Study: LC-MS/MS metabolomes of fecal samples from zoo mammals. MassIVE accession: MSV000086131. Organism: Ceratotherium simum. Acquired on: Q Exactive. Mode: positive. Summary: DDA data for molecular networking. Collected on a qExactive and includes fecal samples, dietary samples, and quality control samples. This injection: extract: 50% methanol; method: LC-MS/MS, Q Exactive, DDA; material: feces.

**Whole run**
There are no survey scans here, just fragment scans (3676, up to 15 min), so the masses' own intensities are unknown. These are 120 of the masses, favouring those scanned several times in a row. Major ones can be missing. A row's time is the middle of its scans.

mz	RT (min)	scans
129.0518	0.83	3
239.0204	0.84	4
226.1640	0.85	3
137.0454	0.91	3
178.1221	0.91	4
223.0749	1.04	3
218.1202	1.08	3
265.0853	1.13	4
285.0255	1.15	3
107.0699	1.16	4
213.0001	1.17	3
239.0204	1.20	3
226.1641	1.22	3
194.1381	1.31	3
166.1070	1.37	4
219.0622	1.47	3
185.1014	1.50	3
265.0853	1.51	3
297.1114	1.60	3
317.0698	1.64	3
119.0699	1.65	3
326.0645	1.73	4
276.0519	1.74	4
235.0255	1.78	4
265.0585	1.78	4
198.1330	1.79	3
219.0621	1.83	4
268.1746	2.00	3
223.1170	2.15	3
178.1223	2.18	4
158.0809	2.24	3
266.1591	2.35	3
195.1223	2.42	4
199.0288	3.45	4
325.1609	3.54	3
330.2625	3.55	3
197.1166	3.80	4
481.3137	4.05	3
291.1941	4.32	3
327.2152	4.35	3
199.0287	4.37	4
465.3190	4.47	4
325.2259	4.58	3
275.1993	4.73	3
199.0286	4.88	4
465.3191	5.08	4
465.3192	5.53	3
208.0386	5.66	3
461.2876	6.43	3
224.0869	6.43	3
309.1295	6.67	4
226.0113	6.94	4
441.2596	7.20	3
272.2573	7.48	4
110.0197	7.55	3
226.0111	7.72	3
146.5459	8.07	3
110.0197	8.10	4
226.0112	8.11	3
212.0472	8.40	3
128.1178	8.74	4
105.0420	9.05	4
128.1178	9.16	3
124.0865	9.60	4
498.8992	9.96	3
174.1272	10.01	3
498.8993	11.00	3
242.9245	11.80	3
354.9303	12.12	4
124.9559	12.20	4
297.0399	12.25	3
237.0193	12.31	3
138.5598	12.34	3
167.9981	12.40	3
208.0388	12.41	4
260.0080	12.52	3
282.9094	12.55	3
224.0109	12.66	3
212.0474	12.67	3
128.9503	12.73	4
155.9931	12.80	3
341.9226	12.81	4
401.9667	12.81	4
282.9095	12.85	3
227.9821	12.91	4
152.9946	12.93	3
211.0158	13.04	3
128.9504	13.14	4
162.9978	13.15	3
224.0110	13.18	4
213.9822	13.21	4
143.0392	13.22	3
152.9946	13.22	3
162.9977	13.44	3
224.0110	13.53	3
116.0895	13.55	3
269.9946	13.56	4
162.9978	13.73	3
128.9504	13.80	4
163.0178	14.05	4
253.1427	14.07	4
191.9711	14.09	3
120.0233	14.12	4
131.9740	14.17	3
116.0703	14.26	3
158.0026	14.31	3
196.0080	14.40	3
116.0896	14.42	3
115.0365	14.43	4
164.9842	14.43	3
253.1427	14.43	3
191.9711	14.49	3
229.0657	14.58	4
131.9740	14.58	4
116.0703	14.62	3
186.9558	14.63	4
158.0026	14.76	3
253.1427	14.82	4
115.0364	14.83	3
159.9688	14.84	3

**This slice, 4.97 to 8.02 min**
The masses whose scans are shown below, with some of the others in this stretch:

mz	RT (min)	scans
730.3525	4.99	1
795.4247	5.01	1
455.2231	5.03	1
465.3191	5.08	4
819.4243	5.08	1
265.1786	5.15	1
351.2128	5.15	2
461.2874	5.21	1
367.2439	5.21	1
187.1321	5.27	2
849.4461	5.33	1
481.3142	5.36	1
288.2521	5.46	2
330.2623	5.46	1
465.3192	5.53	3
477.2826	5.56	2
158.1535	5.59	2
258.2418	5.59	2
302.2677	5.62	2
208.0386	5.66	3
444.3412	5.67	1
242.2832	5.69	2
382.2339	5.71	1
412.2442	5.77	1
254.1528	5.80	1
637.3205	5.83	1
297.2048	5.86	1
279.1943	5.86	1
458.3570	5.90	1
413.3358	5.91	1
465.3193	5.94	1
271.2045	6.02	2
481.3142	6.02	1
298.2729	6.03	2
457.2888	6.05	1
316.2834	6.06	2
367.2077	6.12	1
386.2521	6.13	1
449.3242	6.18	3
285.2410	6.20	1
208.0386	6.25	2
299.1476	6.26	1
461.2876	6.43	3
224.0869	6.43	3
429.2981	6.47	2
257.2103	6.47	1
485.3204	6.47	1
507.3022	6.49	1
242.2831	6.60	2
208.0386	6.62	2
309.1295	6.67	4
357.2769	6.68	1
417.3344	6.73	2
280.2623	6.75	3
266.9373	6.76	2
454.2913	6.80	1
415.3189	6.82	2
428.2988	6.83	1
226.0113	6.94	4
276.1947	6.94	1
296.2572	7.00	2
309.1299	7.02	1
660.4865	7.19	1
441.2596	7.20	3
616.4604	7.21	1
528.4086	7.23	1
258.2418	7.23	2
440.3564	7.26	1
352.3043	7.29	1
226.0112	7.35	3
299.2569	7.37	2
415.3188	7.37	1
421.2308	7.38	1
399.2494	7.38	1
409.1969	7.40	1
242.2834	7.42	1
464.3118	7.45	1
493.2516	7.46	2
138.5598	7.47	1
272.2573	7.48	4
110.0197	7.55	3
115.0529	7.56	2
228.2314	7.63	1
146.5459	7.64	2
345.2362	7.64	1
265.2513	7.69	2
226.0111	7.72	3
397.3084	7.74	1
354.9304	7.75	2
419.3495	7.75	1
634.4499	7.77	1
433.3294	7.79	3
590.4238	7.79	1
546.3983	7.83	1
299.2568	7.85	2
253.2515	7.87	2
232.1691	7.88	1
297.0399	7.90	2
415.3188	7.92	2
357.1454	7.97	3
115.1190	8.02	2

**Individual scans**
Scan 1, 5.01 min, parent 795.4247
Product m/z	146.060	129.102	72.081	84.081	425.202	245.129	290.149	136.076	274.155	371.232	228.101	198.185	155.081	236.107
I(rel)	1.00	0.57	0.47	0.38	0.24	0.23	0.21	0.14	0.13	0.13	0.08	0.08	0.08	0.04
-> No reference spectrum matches. Formula: undetermined. Small ions: 155.081 C7H11N2O2+, 136.076 C8H10NO+, 129.102 C6H13N2O+, 84.081 C5H10N+, 72.081 C4H10N+. Possible markers: 84.081 (lysine or pipecolate immonium).

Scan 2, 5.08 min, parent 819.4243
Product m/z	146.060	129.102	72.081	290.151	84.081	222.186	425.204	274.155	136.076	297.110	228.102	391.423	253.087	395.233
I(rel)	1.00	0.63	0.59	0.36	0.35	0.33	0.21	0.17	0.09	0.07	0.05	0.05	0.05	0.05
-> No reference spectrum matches. Formula: undetermined. Small ions: 136.076 C8H10NO+, 129.102 C6H13N2O+, 84.081 C5H10N+, 72.081 C4H10N+. Possible markers: 84.081 (lysine or pipecolate immonium).

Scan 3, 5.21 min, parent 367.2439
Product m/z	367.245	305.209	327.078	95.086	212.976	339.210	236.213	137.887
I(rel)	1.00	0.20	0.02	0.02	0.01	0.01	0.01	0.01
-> Tentative composition C19H36NaO5+.
Chance of each structure for C19H36O5 [M+Na]+:
  bempedoic acid, CC(C)(CCCCCC(O)CCCCCC(C)(C)C(=O)O)C(=O)O (10%)
  something else (90%)
Fragment ions:
  95.086 = C7H11+
  305.209 = C17H30NaO3+ (C2H6O2 lost)
  367.245 = C19H36NaO5+ (precursor)

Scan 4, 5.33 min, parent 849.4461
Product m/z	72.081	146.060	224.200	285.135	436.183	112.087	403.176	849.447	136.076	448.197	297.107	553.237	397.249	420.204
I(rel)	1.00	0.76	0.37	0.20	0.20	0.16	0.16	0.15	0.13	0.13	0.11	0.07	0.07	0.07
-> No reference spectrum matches. Formula: undetermined. Small ions: 136.076 C8H10NO+, 112.087 C5H10N3+, 72.081 C4H10N+.

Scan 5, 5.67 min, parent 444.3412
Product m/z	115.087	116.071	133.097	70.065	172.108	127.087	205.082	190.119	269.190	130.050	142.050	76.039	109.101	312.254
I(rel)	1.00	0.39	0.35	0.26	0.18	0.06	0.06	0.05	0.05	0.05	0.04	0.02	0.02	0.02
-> Ion C23H46N3O5+, likely [M+H]+ of C23H45N3O5; structure open.
Chance of each structure for C23H45N3O5 [M+H]+:
  CCCCCCCCCCCCCC(O)CC(=O)NCC(=O)NC(CCCN)C(=O)O (in silico) (21%)
  something else (79%)
Fragment ions:
  70.065 = C4H8N+
  115.087 = C5H11N2O+
  116.071 = C5H10NO2+
  127.087 = C6H11N2O+
  130.050 = C5H8NO3+
  133.097 = C5H13N2O2+
  142.050 = C6H8NO3+
  172.108 = C7H14N3O2+
  190.119 = C7H16N3O3+
  205.082 = C7H13N2O5+

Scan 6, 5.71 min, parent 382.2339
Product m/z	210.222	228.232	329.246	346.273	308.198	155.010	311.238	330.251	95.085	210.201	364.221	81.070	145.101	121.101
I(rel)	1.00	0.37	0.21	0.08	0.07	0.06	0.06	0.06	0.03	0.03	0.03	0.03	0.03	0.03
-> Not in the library, but it fragments like LPE O-16:1 offset by -56.0626 = -C4H8. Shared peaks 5, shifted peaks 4. So [M+H]+ of C17H36NO6P. Suggests C4H8 fewer (shorter chain). Treat the relationship as a lead only.
Fragment ions:
  81.070 = C6H9+
  95.085 = C7H11+
  155.010 = C3H8O5P+
  210.222 = C14H28N+
  228.232 = C14H30NO+
  308.198 = C14H31NO4P+ (C3H6O2 lost)

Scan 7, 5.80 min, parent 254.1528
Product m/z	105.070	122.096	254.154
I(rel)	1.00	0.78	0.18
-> Ion C17H20NO+, likely [M+H]+ of C17H19NO; structure open.
Fragment ions:
  105.070 = C8H9+
  122.096 = C8H12N+
  254.154 = C17H20NO+ (precursor)

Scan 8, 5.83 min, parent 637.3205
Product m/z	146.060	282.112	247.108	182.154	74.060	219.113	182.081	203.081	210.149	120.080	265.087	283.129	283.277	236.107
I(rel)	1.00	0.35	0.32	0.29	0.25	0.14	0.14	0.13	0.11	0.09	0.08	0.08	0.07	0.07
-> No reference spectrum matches. Formula: undetermined. Small ions: 120.080 C8H10N+, 74.060 C3H8NO+.

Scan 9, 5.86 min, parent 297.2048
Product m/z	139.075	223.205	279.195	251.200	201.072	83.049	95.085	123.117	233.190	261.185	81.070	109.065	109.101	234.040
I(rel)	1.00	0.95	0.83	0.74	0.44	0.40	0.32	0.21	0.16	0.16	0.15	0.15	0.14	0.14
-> Ion formula C17H29O4+; adduct and structure open.
Fragment ions:
  81.070 = C6H9+
  83.049 = C5H7O+
  95.085 = C7H11+
  109.065 = C7H9O+
  109.101 = C8H13+
  123.117 = C9H15+
  139.075 = C8H11O2+
  223.205 = C15H27O+ (C2H2O3 lost)
  233.190 = C16H25O+ (CH2O2 + H2O lost)
  251.200 = C16H27O2+ (CH2O2 lost)
  261.185 = C17H25O2+ (2 H2O lost)
  279.195 = C17H27O3+ (H2O lost)

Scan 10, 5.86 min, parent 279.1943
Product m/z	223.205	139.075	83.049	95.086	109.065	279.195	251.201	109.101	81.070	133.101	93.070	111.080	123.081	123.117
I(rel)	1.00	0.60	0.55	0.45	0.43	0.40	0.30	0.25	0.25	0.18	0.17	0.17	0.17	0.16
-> Ion formula C17H27O3+; adduct and structure open.
Fragment ions:
  81.070 = C6H9+
  83.049 = C5H7O+
  93.070 = C7H9+
  95.086 = C7H11+
  109.065 = C7H9O+
  109.101 = C8H13+
  111.080 = C7H11O+
  123.081 = C8H11O+
  123.117 = C9H15+
  133.101 = C10H13+
  139.075 = C8H11O2+
  223.205 = C15H27O+ (C2O2 lost)
  251.201 = C16H27O2+ (CO lost)
  279.195 = C17H27O3+ (precursor)

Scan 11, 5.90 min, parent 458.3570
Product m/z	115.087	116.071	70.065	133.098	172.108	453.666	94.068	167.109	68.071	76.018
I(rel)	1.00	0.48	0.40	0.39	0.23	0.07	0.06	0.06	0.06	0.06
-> Ion C24H48N3O5+, likely [M+H]+ of C24H47N3O5; structure open.
Chance of each structure for C24H47N3O5 [M+H]+:
  CCCCCCCCCCCCCCC(O)CC(=O)NCC(=O)NC(CCCN)C(=O)O (in silico) (21%)
  something else (79%)
Fragment ions:
  70.065 = C4H8N+
  115.087 = C5H11N2O+
  116.071 = C5H10NO2+
  133.098 = C5H13N2O2+
  172.108 = C7H14N3O2+

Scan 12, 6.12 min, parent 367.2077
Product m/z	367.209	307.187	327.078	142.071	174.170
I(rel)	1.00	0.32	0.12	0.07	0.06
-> Ion formula C18H32NaO6+; adduct and structure open.
Chance of each structure for C18H32O6 [M+Na]+:
  CCCCCC(O)C1CC(OC(C)=O)C(CCCC(=O)OCC)O1 (6%)
  CCCCCC(O)C1CC(OC(C)=O)C(CCC(CC)C(=O)O)O1 (3%)
  something else (91%)
Fragment ions:
  307.187 = C16H28NaO4+ (C2H4O2 lost)
  367.209 = C18H32NaO6+ (precursor)

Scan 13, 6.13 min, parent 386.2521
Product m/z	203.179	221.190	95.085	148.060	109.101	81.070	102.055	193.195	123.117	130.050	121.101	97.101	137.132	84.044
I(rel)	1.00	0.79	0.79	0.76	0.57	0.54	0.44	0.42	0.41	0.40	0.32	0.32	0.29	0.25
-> Ion formula C20H36NO6+; adduct and structure open. Likely class: Carboxylic acids and derivatives.
Fragment ions:
  81.070 = C6H9+
  84.044 = C4H6NO+
  95.085 = C7H11+
  97.101 = C7H13+
  102.055 = C4H8NO2+
  109.101 = C8H13+
  121.101 = C9H13+
  123.117 = C9H15+
  130.050 = C5H8NO3+
  137.132 = C10H17+
  148.060 = C5H10NO4+
  193.195 = C14H25+
  203.179 = C15H23+
  221.190 = C15H25O+

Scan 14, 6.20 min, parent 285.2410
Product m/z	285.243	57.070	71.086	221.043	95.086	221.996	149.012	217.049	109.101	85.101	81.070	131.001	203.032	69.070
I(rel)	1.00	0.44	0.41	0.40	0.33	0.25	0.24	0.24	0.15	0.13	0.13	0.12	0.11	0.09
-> Ion C17H33O3+, likely [M+H]+ of C17H32O3; structure open.
Fragment ions:
  57.070 = C4H9+
  69.070 = C5H9+
  71.086 = C5H11+
  81.070 = C6H9+
  85.101 = C6H13+
  95.086 = C7H11+
  109.101 = C8H13+
  285.243 = C17H33O3+ (precursor)

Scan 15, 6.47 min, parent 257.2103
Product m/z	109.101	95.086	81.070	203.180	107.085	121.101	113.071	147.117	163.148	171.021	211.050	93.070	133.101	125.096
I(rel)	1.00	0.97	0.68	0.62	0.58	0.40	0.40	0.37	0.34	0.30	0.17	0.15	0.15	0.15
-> Ion formula C15H29O3+; adduct and structure open.
Fragment ions:
  81.070 = C6H9+
  93.070 = C7H9+
  95.086 = C7H11+
  107.085 = C8H11+
  109.101 = C8H13+
  121.101 = C9H13+
  125.096 = C8H13O+
  133.101 = C10H13+
  163.148 = C12H19+
  203.180 = C15H23+ (3 H2O lost)

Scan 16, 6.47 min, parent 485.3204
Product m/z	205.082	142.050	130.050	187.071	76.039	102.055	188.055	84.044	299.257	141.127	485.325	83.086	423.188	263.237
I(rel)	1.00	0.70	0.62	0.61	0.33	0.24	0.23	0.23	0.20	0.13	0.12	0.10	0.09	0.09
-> Ion C25H45N2O7+, likely [M+H]+ of C25H44N2O7; structure open. Likely class: Carboxylic acids and derivatives.
Fragment ions:
  76.039 = C2H6NO2+
  83.086 = C6H11+
  84.044 = C4H6NO+
  102.055 = C4H8NO2+
  130.050 = C5H8NO3+
  141.127 = C9H17O+
  142.050 = C6H8NO3+
  187.071 = C7H11N2O4+
  188.055 = C7H10NO5+
  205.082 = C7H13N2O5+
  263.237 = C18H31O+
  299.257 = C18H35O3+
  485.325 = C25H45N2O7+ (precursor)

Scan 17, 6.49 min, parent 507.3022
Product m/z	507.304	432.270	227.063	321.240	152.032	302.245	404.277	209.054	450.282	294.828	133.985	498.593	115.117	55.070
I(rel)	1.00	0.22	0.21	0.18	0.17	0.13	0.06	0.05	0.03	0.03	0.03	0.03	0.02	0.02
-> Appears at about the same time as scan 16, and together they fit one molecule, C25H44N2O7, as [M+H]+ there and [M+Na]+ here. The ion is then C25H44N2NaO7+.
Chance of each structure for C25H44N2O7 [M+Na]+:
  O=CCCCCCCCCCCCCCCCCC(=O)NC(CCC(=O)NCC(=O)O)C(=O)O (43%)
  something else (57%)
Fragment ions:
  133.985 = C4HNNaO3+
  152.032 = C5H7NNaO3+
  209.054 = C7H10N2NaO4+
  227.063 = C7H12N2NaO5+
  302.245 = C18H33NNaO+
  321.240 = C18H34NaO3+
  404.277 = C22H39NNaO4+
  450.282 = C23H41NNaO6+ (C2H3NO lost)
  507.304 = C25H44N2NaO7+ (precursor)

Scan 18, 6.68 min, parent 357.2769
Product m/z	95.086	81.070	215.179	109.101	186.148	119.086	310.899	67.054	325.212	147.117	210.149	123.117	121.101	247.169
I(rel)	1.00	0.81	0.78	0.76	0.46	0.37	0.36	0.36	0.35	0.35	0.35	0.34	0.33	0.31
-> Tentative composition C24H37O2+.
Fragment ions:
  67.054 = C5H7+
  81.070 = C6H9+
  95.086 = C7H11+
  109.101 = C8H13+
  119.086 = C9H11+
  121.101 = C9H13+
  123.117 = C9H15+
  147.117 = C11H15+
  215.179 = C16H23+
  247.169 = C16H23O2+

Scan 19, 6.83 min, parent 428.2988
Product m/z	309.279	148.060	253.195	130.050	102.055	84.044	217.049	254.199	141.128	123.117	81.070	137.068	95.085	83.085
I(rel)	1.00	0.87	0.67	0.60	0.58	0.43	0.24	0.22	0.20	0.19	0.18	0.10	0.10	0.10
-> Ion C23H42NO6+, likely [M+H]+ of C23H41NO6; structure open. Likely class: Carboxylic acids and derivatives.
Fragment ions:
  81.070 = C6H9+
  83.085 = C6H11+
  84.044 = C4H6NO+
  95.085 = C7H11+
  102.055 = C4H8NO2+
  123.117 = C9H15+
  130.050 = C5H8NO3+
  141.128 = C9H17O+
  148.060 = C5H10NO4+
  309.279 = C20H37O2+

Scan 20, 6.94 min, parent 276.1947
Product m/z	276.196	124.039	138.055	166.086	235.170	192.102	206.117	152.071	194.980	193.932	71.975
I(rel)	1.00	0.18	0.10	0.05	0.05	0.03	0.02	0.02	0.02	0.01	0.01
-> Ion C17H26NO2+, likely [M+H]+ of C17H25NO2; structure open.
Chance of each structure for C17H25NO2 [M+H]+:
  CCC1Oc2cc[nH]c(=O)c2C2C(C)CC(C)CC12C (20%)
  CC1CC(C)C2c3c(ccn(O)c3=O)CC(C)C2(C)C1 (9%)
  something else (71%)
Fragment ions:
  124.039 = C6H6NO2+
  138.055 = C7H8NO2+
  152.071 = C8H10NO2+
  166.086 = C9H12NO2+
  192.102 = C11H14NO2+ (C6H12 lost)
  206.117 = C12H16NO2+ (C5H10 lost)
  235.170 = C15H23O2+ (C2H3N lost)
  276.196 = C17H26NO2+ (precursor)

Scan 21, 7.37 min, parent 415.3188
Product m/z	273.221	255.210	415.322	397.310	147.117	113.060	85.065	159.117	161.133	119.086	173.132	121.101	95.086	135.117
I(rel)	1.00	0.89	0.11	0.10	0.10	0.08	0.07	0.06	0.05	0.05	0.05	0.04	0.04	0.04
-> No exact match. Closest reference: Tigogenin, CC1CCC2(OC1)OC1CC3C4CCC5CC(O)CCC5(C)C4CCC3(C)C1C2C ([M+H]+ 417.3363), shifted by -2.0157 (-H2). (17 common, 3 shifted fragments) That gives C27H42O3 ([M+H]+). The link is tentative.
Fragment ions:
  95.086 = C7H11+
  119.086 = C9H11+
  121.101 = C9H13+
  135.117 = C10H15+
  147.117 = C11H15+
  159.117 = C12H15+
  161.133 = C12H17+
  173.132 = C13H17+
  255.210 = C19H27+
  273.221 = C19H29O+
  415.322 = C27H43O3+ (precursor)

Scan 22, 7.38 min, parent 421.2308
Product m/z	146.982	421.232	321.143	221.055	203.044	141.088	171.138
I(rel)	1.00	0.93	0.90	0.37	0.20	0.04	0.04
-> Ion C18H39NaO7P+, likely [M+Na]+ of C18H39O7P; structure open. Likely class: Organic phosphoric acids and derivatives.
Chance of each structure for C18H39O7P [M+Na]+:
  Tri(butoxyethyl)phosphate, CCCCOCCOP(=O)(OCCOCCCC)OCCOCCCC (17%)
  something else (83%)
Fragment ions:
  141.088 = C6H14NaO2+
  146.982 = C2H5NaO4P+
  171.138 = C10H19O2+
  203.044 = C6H13NaO4P+
  221.055 = C6H15NaO5P+
  321.143 = C12H27NaO6P+
  421.232 = C18H39NaO7P+ (precursor)

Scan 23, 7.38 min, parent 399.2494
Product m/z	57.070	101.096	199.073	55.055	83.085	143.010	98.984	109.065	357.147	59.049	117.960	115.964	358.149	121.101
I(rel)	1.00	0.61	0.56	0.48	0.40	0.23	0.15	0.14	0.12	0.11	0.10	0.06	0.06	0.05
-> Comes out with scan 22, and together they fit one molecule, C18H39O7P, as [M+Na]+ there and [M+H]+ here. [M+H]+ of Tri(butoxyethyl)phosphate (C18H39O7P); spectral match. CCCCOCCOP(=O)(OCCOCCCC)OCCOCCCC. (Organic phosphoric acids and derivatives).
Fragment ions:
  55.055 = C4H7+
  57.070 = C4H9+
  59.049 = C3H7O+
  83.085 = C6H11+
  98.984 = H4O4P+
  101.096 = C6H13O+
  143.010 = C2H8O5P+
  199.073 = C6H16O5P+

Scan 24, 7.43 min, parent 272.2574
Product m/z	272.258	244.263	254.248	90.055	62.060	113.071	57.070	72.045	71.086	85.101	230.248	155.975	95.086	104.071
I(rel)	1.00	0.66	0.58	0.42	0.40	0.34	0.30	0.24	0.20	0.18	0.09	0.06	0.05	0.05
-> NAE 14:0, C16H33NO2, [M+H]+; N-acylethanolamine by its class-specific fragments. Branching and the place of the chain on the backbone are not determined.
Fragment ions:
  57.070 = C4H9+
  62.060 = C2H8NO+
  71.086 = C5H11+
  72.045 = C3H6NO+
  85.101 = C6H13+
  90.055 = C3H8NO2+
  95.086 = C7H11+
  104.071 = C4H10NO2+
  230.248 = C14H32NO+ (C2H2O lost)
  244.263 = C15H34NO+ (CO lost)
  254.248 = C16H32NO+ (H2O lost)
  272.258 = C16H34NO2+ (precursor)

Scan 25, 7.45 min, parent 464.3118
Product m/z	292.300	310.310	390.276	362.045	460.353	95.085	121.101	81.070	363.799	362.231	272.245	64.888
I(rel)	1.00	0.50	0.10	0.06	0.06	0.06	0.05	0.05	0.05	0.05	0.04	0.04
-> Lipid LPE O-18:2 (C23H46NO6P, [M+H]+); chains and positions are not fixed.
Fragment ions:
  81.070 = C6H9+
  95.085 = C7H11+
  121.101 = C9H13+
  292.300 = C20H38N+
  310.310 = C20H40NO+
  390.276 = C20H41NO4P+ (C3H6O2 lost)

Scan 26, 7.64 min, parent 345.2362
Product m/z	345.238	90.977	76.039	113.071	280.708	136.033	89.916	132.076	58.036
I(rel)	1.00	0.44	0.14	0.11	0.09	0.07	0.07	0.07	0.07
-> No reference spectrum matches. Formula: undetermined. Small ions: 113.071 C5H9N2O+, 76.039 C2H6NO2+.

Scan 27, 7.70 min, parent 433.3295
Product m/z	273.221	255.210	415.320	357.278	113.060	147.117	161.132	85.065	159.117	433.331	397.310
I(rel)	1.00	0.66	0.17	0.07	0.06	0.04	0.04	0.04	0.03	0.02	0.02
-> Ion formula C27H45O4+; adduct and structure open.
Fragment ions:
  113.060 = C6H9O2+
  255.210 = C19H27+
  273.221 = C19H29O+
  357.278 = C24H37O2+ (C3H8O2 lost)
  415.320 = C27H43O3+ (H2O lost)
  433.331 = C27H45O4+ (precursor)

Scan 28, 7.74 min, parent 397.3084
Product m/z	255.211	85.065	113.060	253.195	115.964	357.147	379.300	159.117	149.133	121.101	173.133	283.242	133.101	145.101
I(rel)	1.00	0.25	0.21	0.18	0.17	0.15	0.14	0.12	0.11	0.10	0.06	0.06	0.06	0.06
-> Ion formula C27H41O2+; adduct and structure open.
Fragment ions:
  85.065 = C5H9O+
  113.060 = C6H9O2+
  121.101 = C9H13+
  133.101 = C10H13+
  145.101 = C11H13+
  149.133 = C11H17+
  159.117 = C12H15+
  173.133 = C13H17+
  253.195 = C19H25+
  255.211 = C19H27+
  283.242 = C21H31+
  379.300 = C27H39O+ (H2O lost)

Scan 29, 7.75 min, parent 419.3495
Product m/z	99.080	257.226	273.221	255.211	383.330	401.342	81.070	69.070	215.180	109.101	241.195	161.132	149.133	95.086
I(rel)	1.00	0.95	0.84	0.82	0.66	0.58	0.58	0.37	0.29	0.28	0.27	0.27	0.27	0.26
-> Ion C27H47O3+, likely [M+H]+ of C27H46O3; structure open. Likely class: Steroids and steroid derivatives.
Fragment ions:
  69.070 = C5H9+
  81.070 = C6H9+
  95.086 = C7H11+
  99.080 = C6H11O+
  109.101 = C8H13+
  149.133 = C11H17+
  161.132 = C12H17+
  215.180 = C16H23+
  257.226 = C19H29+
  273.221 = C19H29O+
  383.330 = C27H43O+ (2 H2O lost)
  401.342 = C27H45O2+ (H2O lost)

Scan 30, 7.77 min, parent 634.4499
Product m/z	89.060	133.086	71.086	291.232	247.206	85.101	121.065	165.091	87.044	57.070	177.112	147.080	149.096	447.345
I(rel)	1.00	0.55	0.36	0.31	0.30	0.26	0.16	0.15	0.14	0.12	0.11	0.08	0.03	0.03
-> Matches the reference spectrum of Nonoxynol-9. Formula C33H60O10, ion [M+NH4]+, structure CCCCCCCCCc1ccc(OCCOCCOCCOCCOCCOCCOCCOCCOCCO)cc1. Regioisomers cannot be ruled out by MS2. Compound class: Phenol ethers.
Fragment ions:
  57.070 = C4H9+ (*CCCC)
  71.086 = C5H11+ (*CCCCC)
  85.101 = C6H13+ (*CCCCCC)
  87.044 = C4H7O2+
  89.060 = C4H9O2+ (*CCOCCO)
  121.065 = C8H9O+
  133.086 = C6H13O3+ (*CCOCCOCCO)
  147.080 = C10H11O+
  149.096 = C10H13O+
  165.091 = C10H13O2+
  177.112 = C8H17O4+ (*CCOCCOCCOCCO)
  247.206 = C17H27O+ (*CCOc1ccc(CCCCCCCCC)cc1)
  291.232 = C19H31O2+ (*CCOCCOc1ccc(CCCCCCCCC)cc1)

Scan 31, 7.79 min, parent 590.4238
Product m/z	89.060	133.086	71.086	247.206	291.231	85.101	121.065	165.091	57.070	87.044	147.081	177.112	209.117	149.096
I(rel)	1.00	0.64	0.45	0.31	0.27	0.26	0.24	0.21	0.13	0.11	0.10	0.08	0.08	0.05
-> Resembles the [M+NH4]+ spectrum of Nonoxynol-9 (CCCCCCCCCc1ccc(OCCOCCOCCOCCOCCOCCOCCOCCOCCO)cc1, m/z 634.4525); the precursor differs by -C2H4O. (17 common, 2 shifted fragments) So [M+NH4]+ of C31H56O9. Treat the relationship as a lead only.
Fragment ions:
  57.070 = C4H9+
  71.086 = C5H11+
  85.101 = C6H13+
  87.044 = C4H7O2+
  121.065 = C8H9O+
  147.081 = C10H11O+
  149.096 = C10H13O+
  165.091 = C10H13O2+
  209.117 = C12H17O3+
  247.206 = C17H27O+
  291.231 = C19H31O2+

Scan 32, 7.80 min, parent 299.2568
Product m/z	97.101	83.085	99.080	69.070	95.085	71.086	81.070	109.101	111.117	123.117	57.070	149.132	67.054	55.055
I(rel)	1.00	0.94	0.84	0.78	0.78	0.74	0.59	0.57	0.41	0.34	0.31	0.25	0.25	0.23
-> Ion formula C18H35O3+; adduct and structure open.
Fragment ions:
  55.055 = C4H7+
  57.070 = C4H9+
  67.054 = C5H7+
  69.070 = C5H9+
  71.086 = C5H11+
  81.070 = C6H9+
  83.085 = C6H11+
  95.085 = C7H11+
  97.101 = C7H13+
  99.080 = C6H11O+
  109.101 = C8H13+
  111.117 = C8H15+
  123.117 = C9H15+
  149.132 = C11H17+

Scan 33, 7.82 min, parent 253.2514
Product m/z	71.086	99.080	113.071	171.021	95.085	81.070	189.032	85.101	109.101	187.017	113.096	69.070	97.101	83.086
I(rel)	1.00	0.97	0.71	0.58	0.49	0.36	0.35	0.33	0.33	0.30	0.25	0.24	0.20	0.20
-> Ion formula C17H33O+; adduct and structure open.
Fragment ions:
  69.070 = C5H9+
  71.086 = C5H11+
  81.070 = C6H9+
  83.086 = C6H11+
  85.101 = C6H13+
  95.085 = C7H11+
  97.101 = C7H13+
  99.080 = C6H11O+
  109.101 = C8H13+
  113.096 = C7H13O+

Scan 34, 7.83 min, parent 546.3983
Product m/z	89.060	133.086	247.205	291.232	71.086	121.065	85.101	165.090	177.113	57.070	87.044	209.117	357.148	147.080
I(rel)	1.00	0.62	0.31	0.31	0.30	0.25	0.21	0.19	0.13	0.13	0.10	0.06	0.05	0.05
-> Ion C29H56NO8+, likely [M+NH4]+ of C29H52O8; structure open. Likely class: Phenol ethers.
Chance of each structure for C29H52O8 [M+NH4]+:
  CCCCCCCCCc1ccc(OCCOCCOCCOCCOCCOCCOCCO)cc1 (49%)
  CCCCCCC(C)(C)c1ccc(OCCOCCOCCOCCOCCOCCOCCO)cc1 (6%)
  CCC(C)CCC(CC)c1ccc(OCCOCCOCCOCCOCCOCCOCCO)cc1 (5%)
  CC(C)CCCCCCc1ccc(OCCOCCOCCOCCOCCOCCOCCO)cc1 (3%)
  something else (37%)
Fragment ions:
  57.070 = C4H9+
  71.086 = C5H11+
  85.101 = C6H13+
  87.044 = C4H7O2+
  121.065 = C8H9O+
  147.080 = C10H11O+
  165.090 = C10H13O2+
  209.117 = C12H17O3+
  247.205 = C17H27O+
  291.232 = C19H31O2+

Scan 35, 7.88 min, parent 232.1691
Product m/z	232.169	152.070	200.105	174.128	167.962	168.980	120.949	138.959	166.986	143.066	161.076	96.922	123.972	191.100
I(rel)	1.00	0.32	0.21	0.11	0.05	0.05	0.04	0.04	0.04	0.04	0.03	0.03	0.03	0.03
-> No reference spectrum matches. Formula: undetermined. Small ions: 174.128 C12H16N+.

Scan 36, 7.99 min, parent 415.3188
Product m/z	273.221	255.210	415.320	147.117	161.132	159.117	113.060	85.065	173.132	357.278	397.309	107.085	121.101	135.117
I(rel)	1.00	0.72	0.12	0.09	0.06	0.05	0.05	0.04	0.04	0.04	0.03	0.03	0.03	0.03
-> Ion formula C27H43O3+; adduct and structure open.
Fragment ions:
  113.060 = C6H9O2+
  147.117 = C11H15+
  159.117 = C12H15+
  161.132 = C12H17+
  255.210 = C19H27+
  273.221 = C19H29O+
  415.320 = C27H43O3+ (precursor)

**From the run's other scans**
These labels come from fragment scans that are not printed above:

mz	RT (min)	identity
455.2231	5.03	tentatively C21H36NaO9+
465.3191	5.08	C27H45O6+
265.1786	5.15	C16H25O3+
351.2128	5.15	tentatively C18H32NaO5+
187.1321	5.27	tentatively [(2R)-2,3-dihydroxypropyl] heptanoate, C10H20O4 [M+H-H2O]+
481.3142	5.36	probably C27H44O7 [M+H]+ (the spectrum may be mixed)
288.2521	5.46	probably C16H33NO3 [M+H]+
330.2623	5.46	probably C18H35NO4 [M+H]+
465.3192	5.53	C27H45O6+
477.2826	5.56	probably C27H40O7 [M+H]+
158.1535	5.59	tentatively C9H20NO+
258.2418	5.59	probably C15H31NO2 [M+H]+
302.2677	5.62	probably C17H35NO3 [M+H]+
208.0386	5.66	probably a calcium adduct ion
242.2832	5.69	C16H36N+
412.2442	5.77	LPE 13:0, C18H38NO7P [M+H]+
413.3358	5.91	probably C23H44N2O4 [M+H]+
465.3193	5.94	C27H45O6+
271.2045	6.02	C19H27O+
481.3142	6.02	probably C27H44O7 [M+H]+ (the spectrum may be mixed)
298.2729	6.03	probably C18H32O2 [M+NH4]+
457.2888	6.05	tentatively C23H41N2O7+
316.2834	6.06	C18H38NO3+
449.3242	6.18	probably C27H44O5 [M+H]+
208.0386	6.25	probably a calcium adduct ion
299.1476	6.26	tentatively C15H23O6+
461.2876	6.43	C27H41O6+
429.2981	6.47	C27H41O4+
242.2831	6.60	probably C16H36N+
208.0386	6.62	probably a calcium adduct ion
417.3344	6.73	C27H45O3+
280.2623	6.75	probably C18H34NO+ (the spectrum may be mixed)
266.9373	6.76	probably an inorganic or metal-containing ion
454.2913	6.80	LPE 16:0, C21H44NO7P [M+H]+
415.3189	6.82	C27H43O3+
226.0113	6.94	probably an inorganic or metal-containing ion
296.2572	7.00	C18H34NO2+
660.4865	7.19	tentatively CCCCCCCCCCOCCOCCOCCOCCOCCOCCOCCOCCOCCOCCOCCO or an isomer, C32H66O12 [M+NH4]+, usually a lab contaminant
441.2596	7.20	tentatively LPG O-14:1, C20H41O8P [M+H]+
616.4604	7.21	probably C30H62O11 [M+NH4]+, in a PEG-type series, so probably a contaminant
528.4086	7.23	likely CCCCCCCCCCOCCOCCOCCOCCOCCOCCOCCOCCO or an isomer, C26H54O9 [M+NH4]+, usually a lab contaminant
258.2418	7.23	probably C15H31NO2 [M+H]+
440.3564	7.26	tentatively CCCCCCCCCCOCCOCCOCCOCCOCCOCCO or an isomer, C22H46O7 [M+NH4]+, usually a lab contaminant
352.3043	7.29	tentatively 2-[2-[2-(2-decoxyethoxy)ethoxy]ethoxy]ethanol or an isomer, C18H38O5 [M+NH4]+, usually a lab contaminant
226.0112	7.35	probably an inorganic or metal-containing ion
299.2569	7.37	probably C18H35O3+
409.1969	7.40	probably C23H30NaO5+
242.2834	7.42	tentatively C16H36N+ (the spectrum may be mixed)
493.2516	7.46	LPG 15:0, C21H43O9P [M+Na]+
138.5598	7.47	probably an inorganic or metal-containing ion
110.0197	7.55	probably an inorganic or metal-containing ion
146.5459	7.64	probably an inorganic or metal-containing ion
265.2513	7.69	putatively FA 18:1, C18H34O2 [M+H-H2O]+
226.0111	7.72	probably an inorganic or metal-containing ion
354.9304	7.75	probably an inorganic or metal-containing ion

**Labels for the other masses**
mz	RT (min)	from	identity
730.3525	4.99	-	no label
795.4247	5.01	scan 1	no label
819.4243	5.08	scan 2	no label
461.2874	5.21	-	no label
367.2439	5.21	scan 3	tentatively C19H36NaO5+
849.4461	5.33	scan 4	no label
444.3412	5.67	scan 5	probably C23H45N3O5 [M+H]+
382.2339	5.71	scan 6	probably C17H36NO6P [M+H]+
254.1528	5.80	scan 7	probably C17H19NO [M+H]+
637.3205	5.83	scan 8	no label
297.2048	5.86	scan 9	C17H29O4+
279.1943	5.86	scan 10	C17H27O3+
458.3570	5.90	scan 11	probably C24H47N3O5 [M+H]+
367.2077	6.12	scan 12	C18H32NaO6+
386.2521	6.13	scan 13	C20H36NO6+
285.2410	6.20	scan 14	probably C17H32O3 [M+H]+
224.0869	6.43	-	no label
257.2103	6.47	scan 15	C15H29O3+
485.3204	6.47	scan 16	probably C25H44N2O7 [M+H]+
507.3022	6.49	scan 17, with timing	probably [M+Na]+ of the molecule that gives 485.3204 (C25H44N2O7)
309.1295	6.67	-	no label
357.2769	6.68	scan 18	tentatively C24H37O2+
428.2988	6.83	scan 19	probably C23H41NO6 [M+H]+
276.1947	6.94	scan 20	probably C17H25NO2 [M+H]+
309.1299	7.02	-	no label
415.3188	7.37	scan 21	probably C27H42O3 [M+H]+
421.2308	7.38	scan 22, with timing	probably [M+Na]+ of the molecule that gives 399.2494 (putatively Tri(butoxyethyl)phosphate), usually a lab contaminant
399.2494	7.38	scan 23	putatively Tri(butoxyethyl)phosphate, C18H39O7P [M+H]+, usually a lab contaminant
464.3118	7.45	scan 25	LPE O-18:2, C23H46NO6P [M+H]+
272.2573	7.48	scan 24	NAE 14:0, C16H33NO2 [M+H]+
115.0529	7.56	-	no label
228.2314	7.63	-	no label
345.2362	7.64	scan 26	no label
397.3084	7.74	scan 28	C27H41O2+
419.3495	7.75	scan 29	probably C27H46O3 [M+H]+
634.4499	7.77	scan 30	putatively Nonoxynol-9, C33H60O10 [M+NH4]+, usually a lab contaminant
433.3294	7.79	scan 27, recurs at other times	C27H45O4+ (perhaps background, or a peak's tail)
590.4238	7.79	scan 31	probably C31H56O9 [M+NH4]+
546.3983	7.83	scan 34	probably C29H52O8 [M+NH4]+
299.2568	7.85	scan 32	C18H35O3+
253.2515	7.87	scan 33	C17H33O+
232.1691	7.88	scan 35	no label
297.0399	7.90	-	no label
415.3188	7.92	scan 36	C27H43O3+
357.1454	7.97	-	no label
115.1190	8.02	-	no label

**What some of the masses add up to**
- At 6.47 min, 2 masses probably come from one molecule, C25H44N2O7: 485.3204 [M+H]+ and 507.3022 [M+Na]+.
- At 7.38 min, 2 masses probably come from one molecule, putatively Tri(butoxyethyl)phosphate (C18H39O7P), usually a lab contaminant: 399.2494 [M+H]+ and 421.2308 [M+Na]+.